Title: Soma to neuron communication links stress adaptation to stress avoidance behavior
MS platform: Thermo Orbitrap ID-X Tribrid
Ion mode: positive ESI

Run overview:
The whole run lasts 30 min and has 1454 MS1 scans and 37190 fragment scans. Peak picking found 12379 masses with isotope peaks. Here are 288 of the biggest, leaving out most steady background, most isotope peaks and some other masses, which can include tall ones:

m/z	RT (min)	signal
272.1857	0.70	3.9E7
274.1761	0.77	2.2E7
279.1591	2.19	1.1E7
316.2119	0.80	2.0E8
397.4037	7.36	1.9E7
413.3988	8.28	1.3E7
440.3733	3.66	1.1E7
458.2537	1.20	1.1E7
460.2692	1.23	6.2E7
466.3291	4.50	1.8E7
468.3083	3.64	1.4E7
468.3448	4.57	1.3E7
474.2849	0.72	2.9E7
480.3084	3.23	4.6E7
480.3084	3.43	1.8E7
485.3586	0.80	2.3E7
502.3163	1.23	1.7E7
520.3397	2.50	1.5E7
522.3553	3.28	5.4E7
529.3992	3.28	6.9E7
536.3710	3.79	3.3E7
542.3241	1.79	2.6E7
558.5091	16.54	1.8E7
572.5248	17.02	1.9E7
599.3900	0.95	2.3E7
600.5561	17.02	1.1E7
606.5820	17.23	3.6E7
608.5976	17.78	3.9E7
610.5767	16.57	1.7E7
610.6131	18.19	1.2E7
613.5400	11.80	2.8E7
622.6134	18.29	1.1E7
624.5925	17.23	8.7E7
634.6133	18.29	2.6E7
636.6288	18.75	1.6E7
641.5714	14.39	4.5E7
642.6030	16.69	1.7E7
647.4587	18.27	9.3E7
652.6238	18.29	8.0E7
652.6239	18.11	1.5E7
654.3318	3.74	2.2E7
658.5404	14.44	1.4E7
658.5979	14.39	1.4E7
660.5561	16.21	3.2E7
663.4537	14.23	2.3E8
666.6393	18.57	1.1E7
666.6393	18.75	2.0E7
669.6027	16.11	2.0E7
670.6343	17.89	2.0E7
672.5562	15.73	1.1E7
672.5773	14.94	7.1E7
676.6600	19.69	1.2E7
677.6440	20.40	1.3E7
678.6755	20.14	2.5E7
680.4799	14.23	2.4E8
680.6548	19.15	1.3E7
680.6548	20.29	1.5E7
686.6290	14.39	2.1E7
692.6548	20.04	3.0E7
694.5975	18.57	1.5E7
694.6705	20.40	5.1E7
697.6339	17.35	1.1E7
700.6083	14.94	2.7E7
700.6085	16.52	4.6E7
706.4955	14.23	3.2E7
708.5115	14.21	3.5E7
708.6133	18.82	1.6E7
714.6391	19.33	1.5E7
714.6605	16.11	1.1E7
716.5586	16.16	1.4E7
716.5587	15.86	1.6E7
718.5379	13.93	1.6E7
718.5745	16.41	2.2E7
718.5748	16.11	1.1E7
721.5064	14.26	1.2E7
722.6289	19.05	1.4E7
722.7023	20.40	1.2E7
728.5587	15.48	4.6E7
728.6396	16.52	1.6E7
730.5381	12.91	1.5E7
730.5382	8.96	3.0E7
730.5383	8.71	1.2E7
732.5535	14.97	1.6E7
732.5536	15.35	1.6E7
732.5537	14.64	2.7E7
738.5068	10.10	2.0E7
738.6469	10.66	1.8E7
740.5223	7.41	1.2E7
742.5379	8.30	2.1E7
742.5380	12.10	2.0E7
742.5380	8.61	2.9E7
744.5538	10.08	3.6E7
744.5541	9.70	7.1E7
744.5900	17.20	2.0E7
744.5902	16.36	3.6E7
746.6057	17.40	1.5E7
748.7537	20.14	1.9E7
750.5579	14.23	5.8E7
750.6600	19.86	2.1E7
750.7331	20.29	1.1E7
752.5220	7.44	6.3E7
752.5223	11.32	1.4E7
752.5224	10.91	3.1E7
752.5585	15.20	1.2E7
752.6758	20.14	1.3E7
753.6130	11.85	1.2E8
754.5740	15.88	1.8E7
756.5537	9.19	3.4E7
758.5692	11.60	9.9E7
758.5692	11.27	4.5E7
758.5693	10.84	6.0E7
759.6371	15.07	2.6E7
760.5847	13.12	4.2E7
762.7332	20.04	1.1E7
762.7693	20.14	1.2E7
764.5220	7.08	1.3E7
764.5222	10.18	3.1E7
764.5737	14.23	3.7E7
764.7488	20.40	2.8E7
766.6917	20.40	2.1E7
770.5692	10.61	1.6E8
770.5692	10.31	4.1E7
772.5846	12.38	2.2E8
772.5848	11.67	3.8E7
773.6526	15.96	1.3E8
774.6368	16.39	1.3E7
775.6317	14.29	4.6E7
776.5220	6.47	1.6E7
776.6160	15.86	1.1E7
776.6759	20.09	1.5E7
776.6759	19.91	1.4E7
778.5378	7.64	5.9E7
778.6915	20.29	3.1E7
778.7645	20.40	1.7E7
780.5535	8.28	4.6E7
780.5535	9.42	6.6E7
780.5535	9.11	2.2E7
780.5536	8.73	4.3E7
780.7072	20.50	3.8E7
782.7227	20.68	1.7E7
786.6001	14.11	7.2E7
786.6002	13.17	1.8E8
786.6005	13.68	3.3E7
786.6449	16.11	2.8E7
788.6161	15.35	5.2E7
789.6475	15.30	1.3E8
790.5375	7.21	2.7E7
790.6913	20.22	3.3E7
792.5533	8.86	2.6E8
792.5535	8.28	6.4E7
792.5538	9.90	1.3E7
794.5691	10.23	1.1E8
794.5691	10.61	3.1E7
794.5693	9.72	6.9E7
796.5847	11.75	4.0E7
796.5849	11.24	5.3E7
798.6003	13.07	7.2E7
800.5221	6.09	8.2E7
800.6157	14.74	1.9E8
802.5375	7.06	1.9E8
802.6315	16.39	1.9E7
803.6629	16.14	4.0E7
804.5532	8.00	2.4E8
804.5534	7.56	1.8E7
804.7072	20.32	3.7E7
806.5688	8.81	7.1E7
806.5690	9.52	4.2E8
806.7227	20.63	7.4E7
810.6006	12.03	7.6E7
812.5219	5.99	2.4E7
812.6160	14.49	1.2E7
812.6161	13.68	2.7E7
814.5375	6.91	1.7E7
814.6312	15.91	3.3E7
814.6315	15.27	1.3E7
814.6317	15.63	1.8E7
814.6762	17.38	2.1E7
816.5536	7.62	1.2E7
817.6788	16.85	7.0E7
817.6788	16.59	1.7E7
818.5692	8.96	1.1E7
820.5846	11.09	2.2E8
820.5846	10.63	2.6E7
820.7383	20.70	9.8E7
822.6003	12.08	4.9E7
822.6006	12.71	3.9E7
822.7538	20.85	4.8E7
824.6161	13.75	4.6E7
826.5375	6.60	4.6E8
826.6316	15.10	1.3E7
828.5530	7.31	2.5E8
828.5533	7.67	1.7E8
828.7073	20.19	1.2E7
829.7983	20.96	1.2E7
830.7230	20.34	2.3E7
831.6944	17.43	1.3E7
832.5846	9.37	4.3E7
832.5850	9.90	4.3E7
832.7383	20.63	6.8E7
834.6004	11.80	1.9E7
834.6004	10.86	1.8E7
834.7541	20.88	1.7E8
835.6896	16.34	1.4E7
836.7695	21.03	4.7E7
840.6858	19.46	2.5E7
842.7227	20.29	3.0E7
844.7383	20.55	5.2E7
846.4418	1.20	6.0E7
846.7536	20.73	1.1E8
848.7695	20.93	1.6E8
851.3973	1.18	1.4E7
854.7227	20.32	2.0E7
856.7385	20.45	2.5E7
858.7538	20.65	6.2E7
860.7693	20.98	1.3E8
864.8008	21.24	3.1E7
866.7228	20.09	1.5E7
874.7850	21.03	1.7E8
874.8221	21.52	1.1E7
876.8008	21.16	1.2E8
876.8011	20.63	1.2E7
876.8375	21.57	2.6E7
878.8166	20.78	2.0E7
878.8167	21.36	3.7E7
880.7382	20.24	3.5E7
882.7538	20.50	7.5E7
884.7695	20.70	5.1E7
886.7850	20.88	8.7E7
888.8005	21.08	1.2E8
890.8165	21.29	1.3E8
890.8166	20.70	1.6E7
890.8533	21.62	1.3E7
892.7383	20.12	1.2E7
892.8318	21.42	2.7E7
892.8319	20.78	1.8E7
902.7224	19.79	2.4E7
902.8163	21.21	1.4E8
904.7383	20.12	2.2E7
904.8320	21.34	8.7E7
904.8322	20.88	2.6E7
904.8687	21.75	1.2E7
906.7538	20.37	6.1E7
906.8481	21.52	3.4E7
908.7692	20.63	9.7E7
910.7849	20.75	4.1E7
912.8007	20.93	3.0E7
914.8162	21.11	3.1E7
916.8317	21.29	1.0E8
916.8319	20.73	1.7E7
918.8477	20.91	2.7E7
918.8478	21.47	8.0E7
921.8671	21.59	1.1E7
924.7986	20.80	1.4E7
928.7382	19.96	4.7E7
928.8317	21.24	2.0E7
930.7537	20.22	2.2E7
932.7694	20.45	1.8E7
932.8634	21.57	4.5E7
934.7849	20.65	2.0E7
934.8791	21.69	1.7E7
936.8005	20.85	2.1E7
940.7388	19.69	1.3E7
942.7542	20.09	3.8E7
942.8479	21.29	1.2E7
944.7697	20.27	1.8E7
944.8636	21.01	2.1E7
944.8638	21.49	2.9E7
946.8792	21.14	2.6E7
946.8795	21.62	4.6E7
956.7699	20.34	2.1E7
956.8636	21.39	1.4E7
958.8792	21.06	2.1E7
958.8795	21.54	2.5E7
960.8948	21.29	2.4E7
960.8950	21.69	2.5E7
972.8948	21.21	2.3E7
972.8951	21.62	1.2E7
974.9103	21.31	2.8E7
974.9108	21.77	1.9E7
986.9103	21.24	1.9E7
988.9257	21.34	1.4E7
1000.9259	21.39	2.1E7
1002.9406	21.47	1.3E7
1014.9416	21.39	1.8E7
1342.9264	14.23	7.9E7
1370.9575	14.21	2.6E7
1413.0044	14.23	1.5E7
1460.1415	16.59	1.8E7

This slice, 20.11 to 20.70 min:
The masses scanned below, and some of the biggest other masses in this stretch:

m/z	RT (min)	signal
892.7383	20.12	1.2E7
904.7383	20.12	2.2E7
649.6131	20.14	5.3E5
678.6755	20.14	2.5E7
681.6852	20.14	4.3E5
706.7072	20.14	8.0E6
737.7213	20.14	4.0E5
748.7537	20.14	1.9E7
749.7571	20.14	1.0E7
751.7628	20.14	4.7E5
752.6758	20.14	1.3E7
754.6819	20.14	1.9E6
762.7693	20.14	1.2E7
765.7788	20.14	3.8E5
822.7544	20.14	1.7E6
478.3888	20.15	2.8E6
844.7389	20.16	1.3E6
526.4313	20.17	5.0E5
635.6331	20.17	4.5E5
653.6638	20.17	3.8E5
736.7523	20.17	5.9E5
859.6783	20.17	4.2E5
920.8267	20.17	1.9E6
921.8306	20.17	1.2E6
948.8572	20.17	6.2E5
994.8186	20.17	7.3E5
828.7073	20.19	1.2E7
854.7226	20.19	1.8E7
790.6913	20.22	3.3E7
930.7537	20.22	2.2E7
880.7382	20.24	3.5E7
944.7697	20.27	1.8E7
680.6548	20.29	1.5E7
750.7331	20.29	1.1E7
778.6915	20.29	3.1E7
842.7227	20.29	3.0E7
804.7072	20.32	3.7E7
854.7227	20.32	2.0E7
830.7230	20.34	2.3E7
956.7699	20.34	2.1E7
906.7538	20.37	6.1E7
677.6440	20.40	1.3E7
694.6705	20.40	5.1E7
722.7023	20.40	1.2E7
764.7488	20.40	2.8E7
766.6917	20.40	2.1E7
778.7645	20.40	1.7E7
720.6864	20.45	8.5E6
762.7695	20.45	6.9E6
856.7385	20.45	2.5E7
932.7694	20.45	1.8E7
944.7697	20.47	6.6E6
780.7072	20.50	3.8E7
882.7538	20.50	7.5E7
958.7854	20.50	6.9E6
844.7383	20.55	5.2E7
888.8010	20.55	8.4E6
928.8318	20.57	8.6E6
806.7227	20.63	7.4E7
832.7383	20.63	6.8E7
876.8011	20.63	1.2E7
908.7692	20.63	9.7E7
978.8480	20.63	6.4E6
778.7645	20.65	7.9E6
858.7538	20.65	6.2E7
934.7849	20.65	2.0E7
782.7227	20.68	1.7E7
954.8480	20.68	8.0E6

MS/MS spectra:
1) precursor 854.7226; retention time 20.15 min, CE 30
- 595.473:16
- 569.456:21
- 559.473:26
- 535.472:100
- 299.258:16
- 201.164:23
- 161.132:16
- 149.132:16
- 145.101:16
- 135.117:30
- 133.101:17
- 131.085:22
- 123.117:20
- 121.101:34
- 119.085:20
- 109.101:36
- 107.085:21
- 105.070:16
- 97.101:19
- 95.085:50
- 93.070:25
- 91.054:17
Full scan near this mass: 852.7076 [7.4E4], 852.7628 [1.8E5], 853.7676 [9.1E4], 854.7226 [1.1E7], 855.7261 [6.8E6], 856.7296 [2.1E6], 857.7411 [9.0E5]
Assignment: Level 3: TG 51:6 | C54H92O6 | [M+NH4]+. Sum composition; the individual chains are not resolved.
Peaks: 91.054: C7H7+; 93.070: C7H9+; 95.085: C7H11+; 97.101: C7H13+; 105.070: C8H9+; 107.085: C8H11+; 109.101: C8H13+; 119.085: C9H11+; 121.101: C9H13+; 123.117: C9H15+; 131.085: C10H11+; 133.101: C10H13+; 135.117: C10H15+; 145.101: C11H13+; 149.132: C11H17+; 161.132: C12H17+; 201.164: C15H21+; 299.258: C18H35O3+; 535.472: C34H63O4+; 559.473: C36H63O4+; 569.456: C37H61O4+; 595.473: C39H63O4+

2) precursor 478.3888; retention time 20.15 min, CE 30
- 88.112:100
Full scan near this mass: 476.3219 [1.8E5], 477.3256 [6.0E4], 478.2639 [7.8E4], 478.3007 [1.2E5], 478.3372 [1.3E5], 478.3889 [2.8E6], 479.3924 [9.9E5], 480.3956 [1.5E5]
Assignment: Ion formula C29H52NO4+; adduct and structure open. Confidence 0.97.
Peaks: 88.112: C5H14N+

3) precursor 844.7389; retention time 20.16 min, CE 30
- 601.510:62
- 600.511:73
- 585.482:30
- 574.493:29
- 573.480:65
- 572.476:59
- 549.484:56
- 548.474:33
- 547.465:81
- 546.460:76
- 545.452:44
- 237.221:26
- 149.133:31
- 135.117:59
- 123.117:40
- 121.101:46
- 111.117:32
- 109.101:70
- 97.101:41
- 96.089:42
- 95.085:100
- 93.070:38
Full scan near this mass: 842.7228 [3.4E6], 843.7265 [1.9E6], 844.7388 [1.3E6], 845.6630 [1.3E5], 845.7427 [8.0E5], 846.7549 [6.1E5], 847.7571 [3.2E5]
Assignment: Best ion formula, uncertain: C53H98NO6+.
Peaks: 93.070: C7H9+; 95.085: C7H11+; 97.101: C7H13+; 109.101: C8H13+; 111.117: C8H15+; 121.101: C9H13+; 123.117: C9H15+; 135.117: C10H15+; 149.133: C11H17+; 237.221: C16H29O+; 574.493: C37H66O4+•; 600.511: C39H68O4+•

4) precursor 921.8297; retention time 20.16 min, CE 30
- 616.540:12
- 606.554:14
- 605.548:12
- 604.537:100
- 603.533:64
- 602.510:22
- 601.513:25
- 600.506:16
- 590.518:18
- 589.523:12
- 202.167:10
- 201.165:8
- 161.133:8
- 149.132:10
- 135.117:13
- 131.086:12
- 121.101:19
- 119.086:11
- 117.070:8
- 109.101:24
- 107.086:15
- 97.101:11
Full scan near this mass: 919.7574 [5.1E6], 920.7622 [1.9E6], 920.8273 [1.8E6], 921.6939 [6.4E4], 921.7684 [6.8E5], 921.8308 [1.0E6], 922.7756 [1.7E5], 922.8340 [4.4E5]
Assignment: Fragments with one fitting formula: 161.133 C12H17+, 149.132 C11H17+, 131.086 C10H11+, 121.101 C9H13+, 119.086 C9H11+, 117.070 C9H9+, 109.101 C8H13+, 107.086 C8H11+, 97.101 C7H13+. No confident formula. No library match.

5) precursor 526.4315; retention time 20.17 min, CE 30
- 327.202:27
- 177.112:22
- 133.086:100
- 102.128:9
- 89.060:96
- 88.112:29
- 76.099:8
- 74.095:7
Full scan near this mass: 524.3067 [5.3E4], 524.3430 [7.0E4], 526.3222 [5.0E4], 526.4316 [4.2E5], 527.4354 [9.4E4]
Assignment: Ion formula C27H60NO8+; adduct and structure open. Confidence 0.99.

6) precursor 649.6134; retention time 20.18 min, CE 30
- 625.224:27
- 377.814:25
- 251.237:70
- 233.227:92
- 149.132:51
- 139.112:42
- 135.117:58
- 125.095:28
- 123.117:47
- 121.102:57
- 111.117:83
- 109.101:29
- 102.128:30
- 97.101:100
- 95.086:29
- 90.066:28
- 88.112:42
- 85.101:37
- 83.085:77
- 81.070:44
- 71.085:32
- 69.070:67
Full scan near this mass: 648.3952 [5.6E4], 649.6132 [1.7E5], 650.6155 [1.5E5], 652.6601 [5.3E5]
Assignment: Best ion formula, uncertain: C42H81O4+. Confidence 0.57.
Peaks: 69.070: C5H9+; 71.085: C5H11+; 81.070: C6H9+; 83.085: C6H11+; 85.101: C6H13+; 95.086: C7H11+; 97.101: C7H13+; 109.101: C8H13+; 111.117: C8H15+; 121.102: C9H13+; 123.117: C9H15+; 135.117: C10H15+; 139.112: C9H15O+; 149.132: C11H17+; 233.227: C17H29+; 251.237: C17H31O+

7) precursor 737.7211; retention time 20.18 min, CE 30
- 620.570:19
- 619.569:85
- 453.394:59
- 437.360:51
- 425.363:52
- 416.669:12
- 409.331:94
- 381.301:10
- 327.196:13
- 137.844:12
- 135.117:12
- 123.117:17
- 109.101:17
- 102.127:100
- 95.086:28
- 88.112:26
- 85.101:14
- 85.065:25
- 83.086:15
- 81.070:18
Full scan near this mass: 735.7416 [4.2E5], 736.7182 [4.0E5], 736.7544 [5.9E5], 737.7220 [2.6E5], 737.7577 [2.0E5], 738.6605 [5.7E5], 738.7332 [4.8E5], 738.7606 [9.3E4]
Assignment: Best ion formula, uncertain: C47H94NO4+. What was isolated is the M+1 isotope of that ion.

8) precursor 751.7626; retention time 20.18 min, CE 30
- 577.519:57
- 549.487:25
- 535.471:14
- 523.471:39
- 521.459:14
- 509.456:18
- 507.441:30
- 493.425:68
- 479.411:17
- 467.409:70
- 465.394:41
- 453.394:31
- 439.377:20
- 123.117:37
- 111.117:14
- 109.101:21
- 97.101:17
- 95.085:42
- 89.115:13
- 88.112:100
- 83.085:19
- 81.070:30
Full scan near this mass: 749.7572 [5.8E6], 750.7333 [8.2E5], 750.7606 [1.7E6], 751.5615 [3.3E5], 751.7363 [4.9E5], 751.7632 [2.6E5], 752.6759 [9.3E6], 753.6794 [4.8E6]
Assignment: Fragments with one fitting formula: 123.117 C9H15+, 111.117 C8H15+, 109.101 C8H13+, 97.101 C7H13+, 95.085 C7H11+, 88.112 C5H14N+, 83.085 C6H11+, 81.070 C6H9+. No confident formula. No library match. The spectrum may be mixed.

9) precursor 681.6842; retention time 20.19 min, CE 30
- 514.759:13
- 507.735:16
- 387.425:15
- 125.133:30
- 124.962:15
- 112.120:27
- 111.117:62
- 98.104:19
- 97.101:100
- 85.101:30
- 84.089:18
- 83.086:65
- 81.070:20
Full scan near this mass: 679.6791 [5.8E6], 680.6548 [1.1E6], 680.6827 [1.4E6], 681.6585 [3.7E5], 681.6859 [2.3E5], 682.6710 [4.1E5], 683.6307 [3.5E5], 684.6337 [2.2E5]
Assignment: Fragments with one fitting formula: 111.117 C8H15+, 97.101 C7H13+, 85.101 C6H13+, 83.086 C6H11+, 81.070 C6H9+. No confident formula. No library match. The spectrum may be mixed.

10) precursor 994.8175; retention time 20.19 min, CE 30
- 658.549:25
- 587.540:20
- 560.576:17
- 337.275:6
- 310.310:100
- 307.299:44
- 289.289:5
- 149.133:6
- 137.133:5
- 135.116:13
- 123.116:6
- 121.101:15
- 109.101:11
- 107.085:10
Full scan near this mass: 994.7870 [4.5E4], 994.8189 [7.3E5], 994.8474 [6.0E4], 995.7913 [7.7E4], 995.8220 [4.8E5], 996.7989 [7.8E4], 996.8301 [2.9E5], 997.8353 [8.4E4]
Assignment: Ion C59H113NO8P+, likely [M+H]+ of C59H112NO8P; structure open. Confidence 0.72. Class: Glycerophospholipids.
Peaks: 107.085: C8H11+; 109.101: C8H13+; 121.101: C9H13+; 123.116: C9H15+; 135.116: C10H15+; 137.133: C10H17+; 149.133: C11H17+; 289.289: C21H37+; 307.299: C21H39O+; 310.310: C20H40NO+; 560.576: C38H74NO+; 587.540: C39H71O3+

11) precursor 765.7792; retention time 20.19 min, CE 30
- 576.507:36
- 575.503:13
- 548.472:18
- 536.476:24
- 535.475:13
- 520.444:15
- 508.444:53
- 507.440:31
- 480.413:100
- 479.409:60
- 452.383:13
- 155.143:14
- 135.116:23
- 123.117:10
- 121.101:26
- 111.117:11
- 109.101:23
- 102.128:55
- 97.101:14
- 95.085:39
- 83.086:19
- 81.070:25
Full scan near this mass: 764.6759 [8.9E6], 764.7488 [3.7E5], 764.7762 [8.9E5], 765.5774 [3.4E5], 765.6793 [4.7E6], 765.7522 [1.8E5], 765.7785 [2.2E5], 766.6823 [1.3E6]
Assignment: Best ion formula, uncertain: C49H101N2O3+. Another ion of the same compound would help confirm this. Much of the strong signal is not assigned to this ion. The spectrum may be mixed.

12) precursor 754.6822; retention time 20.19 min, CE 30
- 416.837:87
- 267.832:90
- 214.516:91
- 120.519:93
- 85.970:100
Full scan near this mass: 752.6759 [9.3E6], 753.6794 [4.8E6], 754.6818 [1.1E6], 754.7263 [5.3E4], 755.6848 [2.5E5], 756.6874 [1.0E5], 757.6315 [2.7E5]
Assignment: Best ion formula, uncertain: C46H90NO6+. What was isolated is the M+2 isotope of that ion.

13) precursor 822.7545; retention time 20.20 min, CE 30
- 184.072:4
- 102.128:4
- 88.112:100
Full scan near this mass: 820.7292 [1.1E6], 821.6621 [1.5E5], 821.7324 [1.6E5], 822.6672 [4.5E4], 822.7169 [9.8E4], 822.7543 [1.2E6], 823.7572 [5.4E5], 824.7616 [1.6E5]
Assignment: Best ion formula, uncertain: C51H100NO6+. Confidence 0.71.

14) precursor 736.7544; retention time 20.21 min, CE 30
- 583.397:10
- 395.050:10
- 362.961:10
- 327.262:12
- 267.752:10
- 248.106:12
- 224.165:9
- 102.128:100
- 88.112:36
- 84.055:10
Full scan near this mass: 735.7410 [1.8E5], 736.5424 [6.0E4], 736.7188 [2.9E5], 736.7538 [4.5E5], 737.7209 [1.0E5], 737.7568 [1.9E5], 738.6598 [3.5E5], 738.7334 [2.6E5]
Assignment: Fragments with one fitting formula: 102.128 C6H16N+, 88.112 C5H14N+. Ranked ion formulas (unconfirmed): C48H98NO3+ 0.83. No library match.

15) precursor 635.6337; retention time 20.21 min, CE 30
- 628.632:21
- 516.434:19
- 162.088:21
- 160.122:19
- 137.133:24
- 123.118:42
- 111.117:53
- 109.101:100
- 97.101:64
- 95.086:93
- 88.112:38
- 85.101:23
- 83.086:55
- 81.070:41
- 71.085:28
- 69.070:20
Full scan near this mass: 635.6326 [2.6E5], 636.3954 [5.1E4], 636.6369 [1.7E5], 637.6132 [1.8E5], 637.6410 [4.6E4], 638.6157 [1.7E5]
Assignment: Best ion formula, uncertain: C42H83O3+. Another ion of the same compound would help confirm this. Confidence 0.64.
Peaks: 69.070: C5H9+; 71.085: C5H11+; 81.070: C6H9+; 83.086: C6H11+; 85.101: C6H13+; 95.086: C7H11+; 97.101: C7H13+; 109.101: C8H13+; 111.117: C8H15+; 123.118: C9H15+; 137.133: C10H17+

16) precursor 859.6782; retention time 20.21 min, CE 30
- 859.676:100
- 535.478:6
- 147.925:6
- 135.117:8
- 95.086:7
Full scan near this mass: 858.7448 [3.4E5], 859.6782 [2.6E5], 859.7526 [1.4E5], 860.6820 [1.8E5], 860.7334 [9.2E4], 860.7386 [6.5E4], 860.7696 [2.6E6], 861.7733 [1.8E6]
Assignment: Appears at about the same time as scan 1, and the two masses fit one molecule, C54H92O6, as [M+NH4]+ there and [M+Na]+ here. So this ion is probably C54H92NaO6+.
Peaks: 95.086: C7H11+; 135.117: C10H15+; 859.676: C54H92NaO6+ (precursor)

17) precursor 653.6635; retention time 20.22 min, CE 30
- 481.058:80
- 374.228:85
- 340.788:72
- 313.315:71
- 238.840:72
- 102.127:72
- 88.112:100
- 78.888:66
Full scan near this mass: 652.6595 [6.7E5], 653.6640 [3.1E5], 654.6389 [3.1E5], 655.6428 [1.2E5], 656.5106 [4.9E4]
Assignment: Best ion formula, uncertain: C42H86NO3+. What was isolated is the M+1 isotope of that ion.

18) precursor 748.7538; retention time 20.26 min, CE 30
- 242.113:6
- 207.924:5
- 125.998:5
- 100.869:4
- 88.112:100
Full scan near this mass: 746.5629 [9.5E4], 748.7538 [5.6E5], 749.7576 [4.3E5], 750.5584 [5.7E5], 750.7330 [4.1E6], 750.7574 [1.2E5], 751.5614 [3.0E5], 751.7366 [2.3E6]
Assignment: Best ion formula, uncertain: C49H98NO3+. This scan alone may not settle the call. Confidence 0.71.
Peaks: 88.112: C5H14N+

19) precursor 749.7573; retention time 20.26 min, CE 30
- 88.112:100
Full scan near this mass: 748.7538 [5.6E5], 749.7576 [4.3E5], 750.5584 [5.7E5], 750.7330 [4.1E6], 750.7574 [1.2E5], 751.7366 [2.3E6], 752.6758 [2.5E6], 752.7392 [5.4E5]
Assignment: Best ion formula, uncertain: C49H98NO3+. What was isolated is the M+1 isotope of that ion. Confidence 0.67.

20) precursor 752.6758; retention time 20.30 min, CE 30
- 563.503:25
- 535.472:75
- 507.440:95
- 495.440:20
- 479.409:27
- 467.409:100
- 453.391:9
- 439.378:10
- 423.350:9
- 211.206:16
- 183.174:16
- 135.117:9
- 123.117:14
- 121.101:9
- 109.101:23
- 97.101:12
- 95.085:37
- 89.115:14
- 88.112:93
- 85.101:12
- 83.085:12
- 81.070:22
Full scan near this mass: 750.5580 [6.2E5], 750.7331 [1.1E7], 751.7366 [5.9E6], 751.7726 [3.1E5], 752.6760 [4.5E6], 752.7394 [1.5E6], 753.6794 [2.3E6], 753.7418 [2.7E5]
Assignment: Ion formula C46H90NO6+; adduct and structure open. Confidence 1.00.
Peaks: 81.070: C6H9+; 83.085: C6H11+; 85.101: C6H13+; 95.085: C7H11+; 97.101: C7H13+; 109.101: C8H13+; 121.101: C9H13+; 123.117: C9H15+; 135.117: C10H15+; 183.174: C12H23O+; 211.206: C14H27O+; 439.378: C27H51O4+; 467.409: C29H55O4+; 479.409: C30H55O4+; 495.440: C31H59O4+; 507.440: C32H59O4+; 535.472: C34H63O4+; 563.503: C36H67O4+ (loss of C10H23NO2)

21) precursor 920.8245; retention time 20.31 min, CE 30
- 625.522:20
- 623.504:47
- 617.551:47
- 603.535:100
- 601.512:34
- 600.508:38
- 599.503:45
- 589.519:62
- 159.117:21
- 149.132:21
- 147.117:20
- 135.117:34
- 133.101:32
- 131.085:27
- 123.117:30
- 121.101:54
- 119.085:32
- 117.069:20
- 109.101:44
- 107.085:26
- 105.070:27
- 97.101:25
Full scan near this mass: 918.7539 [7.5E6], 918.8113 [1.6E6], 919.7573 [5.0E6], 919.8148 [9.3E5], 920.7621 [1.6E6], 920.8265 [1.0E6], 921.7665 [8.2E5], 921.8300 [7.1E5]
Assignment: Fragments with one fitting formula: 159.117 C12H15+, 149.132 C11H17+, 147.117 C11H15+, 135.117 C10H15+, 133.101 C10H13+, 131.085 C10H11+, 123.117 C9H15+, 121.101 C9H13+, 119.085 C9H11+, 117.069 C9H9+, 109.101 C8H13+, 107.085 C8H11+, 105.070 C8H9+, 97.101 C7H13+. No confident formula. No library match. The spectrum may be mixed.

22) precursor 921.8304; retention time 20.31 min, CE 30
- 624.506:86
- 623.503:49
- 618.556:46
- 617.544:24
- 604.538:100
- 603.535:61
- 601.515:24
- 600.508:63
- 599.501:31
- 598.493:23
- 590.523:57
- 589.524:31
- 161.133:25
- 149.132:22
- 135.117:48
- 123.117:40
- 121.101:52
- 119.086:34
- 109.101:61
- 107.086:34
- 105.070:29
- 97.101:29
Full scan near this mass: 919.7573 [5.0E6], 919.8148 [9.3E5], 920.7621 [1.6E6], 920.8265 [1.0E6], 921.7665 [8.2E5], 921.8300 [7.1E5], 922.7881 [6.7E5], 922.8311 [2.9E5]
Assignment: Fragments with one fitting formula: 161.133 C12H17+, 149.132 C11H17+, 135.117 C10H15+, 123.117 C9H15+, 121.101 C9H13+, 119.086 C9H11+, 109.101 C8H13+, 107.086 C8H11+, 105.070 C8H9+, 97.101 C7H13+. No confident formula. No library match. The spectrum may be mixed.

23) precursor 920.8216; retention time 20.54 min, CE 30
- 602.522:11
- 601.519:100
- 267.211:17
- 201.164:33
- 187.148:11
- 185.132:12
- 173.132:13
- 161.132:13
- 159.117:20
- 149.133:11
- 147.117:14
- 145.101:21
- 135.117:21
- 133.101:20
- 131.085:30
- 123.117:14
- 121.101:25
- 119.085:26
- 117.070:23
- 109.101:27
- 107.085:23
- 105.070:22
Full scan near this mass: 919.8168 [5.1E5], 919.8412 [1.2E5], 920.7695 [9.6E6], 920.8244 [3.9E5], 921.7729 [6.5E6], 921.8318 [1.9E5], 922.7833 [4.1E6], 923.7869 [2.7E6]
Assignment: Fragments with one fitting formula: 173.132 C13H17+, 161.132 C12H17+, 159.117 C12H15+, 149.133 C11H17+, 147.117 C11H15+, 145.101 C11H13+, 135.117 C10H15+, 133.101 C10H13+, 131.085 C10H11+, 123.117 C9H15+, 121.101 C9H13+, 119.085 C9H11+, 117.070 C9H9+, 109.101 C8H13+, 107.085 C8H11+, 105.070 C8H9+. No confident formula. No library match. The spectrum may be mixed.

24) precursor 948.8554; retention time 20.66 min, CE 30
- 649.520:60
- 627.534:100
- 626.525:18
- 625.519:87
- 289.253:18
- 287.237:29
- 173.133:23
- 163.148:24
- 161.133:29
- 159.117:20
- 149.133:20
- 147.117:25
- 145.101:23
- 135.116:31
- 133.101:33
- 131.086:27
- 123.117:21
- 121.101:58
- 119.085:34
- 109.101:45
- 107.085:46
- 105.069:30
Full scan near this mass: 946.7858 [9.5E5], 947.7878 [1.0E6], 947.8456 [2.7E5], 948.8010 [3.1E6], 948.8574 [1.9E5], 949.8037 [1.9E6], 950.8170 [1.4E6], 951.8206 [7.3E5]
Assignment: Fragments with one fitting formula: 163.148 C12H19+, 159.117 C12H15+, 145.101 C11H13+, 135.116 C10H15+, 133.101 C10H13+, 131.086 C10H11+, 123.117 C9H15+, 121.101 C9H13+, 119.085 C9H11+, 109.101 C8H13+, 107.085 C8H11+, 105.069 C8H9+. No confident formula. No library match. The spectrum may be mixed.

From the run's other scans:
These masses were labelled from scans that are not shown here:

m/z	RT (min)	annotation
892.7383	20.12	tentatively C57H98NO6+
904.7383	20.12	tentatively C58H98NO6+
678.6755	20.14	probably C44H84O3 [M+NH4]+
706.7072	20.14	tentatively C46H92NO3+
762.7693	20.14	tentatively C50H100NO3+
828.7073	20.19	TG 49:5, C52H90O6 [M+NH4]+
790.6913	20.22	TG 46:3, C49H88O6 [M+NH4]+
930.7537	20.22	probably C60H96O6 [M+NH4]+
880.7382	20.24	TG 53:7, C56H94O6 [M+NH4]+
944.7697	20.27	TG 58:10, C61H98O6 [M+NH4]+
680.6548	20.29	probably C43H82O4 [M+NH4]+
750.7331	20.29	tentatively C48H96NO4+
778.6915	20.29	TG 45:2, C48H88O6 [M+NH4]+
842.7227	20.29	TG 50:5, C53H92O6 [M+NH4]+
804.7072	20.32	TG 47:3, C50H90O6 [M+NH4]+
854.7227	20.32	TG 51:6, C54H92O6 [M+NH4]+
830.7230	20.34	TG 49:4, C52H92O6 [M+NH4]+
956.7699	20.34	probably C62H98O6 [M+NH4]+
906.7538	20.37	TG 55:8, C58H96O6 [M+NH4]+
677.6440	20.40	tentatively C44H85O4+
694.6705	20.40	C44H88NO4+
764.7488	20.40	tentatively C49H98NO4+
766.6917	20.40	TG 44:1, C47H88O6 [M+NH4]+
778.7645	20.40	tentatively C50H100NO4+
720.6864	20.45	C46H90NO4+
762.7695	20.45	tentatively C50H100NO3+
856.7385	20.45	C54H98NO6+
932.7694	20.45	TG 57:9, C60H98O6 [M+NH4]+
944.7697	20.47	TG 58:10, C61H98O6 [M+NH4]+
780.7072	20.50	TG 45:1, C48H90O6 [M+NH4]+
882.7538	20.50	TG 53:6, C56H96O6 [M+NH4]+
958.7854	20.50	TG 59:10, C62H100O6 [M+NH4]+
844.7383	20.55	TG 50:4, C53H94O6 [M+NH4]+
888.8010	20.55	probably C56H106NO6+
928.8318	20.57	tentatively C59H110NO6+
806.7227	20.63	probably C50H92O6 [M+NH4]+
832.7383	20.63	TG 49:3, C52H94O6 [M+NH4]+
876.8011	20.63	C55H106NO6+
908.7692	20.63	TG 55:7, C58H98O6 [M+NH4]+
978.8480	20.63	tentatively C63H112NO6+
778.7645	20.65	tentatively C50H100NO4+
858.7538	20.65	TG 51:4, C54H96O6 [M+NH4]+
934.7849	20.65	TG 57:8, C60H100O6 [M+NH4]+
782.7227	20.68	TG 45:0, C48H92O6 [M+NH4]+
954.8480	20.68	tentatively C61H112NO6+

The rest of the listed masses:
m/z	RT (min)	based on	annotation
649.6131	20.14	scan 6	tentatively C42H81O4+
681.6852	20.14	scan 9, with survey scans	probably an isotope peak of 678.6755
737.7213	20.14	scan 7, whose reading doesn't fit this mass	no label
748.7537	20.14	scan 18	tentatively C49H98NO3+
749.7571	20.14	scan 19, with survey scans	probably an isotope peak of 748.7537
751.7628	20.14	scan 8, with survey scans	probably an isotope peak of 748.7537
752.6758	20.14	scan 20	C46H90NO6+
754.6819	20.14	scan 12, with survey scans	probably an isotope peak of 752.6758
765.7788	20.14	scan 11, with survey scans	probably an isotope peak of 762.7693, and not the ion that its scan alone suggests
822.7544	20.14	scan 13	tentatively C51H100NO6+
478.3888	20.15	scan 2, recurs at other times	C29H52NO4+ (perhaps background, or a peak's tail)
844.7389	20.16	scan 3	tentatively C53H98NO6+
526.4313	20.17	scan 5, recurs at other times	C27H60NO8+ (perhaps background, or a peak's tail)
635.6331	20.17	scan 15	tentatively C42H83O3+
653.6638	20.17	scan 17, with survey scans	probably an isotope peak of 652.6599
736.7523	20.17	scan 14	no label
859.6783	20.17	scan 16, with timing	probably [M+Na]+ of the molecule that gives 854.7226 (TG 51:6)
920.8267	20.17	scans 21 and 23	no label
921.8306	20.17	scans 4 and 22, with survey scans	probably an isotope peak of 920.8267
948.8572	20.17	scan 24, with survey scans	probably an isotope peak of 947.8456
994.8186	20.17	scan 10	probably C59H112NO8P [M+H]+
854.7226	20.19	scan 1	TG 51:6, C54H92O6 [M+NH4]+
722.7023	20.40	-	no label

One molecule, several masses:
- At 20.19 min, 2 masses probably come from one molecule, TG 51:6 (C54H92O6): 854.7226 [M+NH4]+ and 859.6783 [M+Na]+.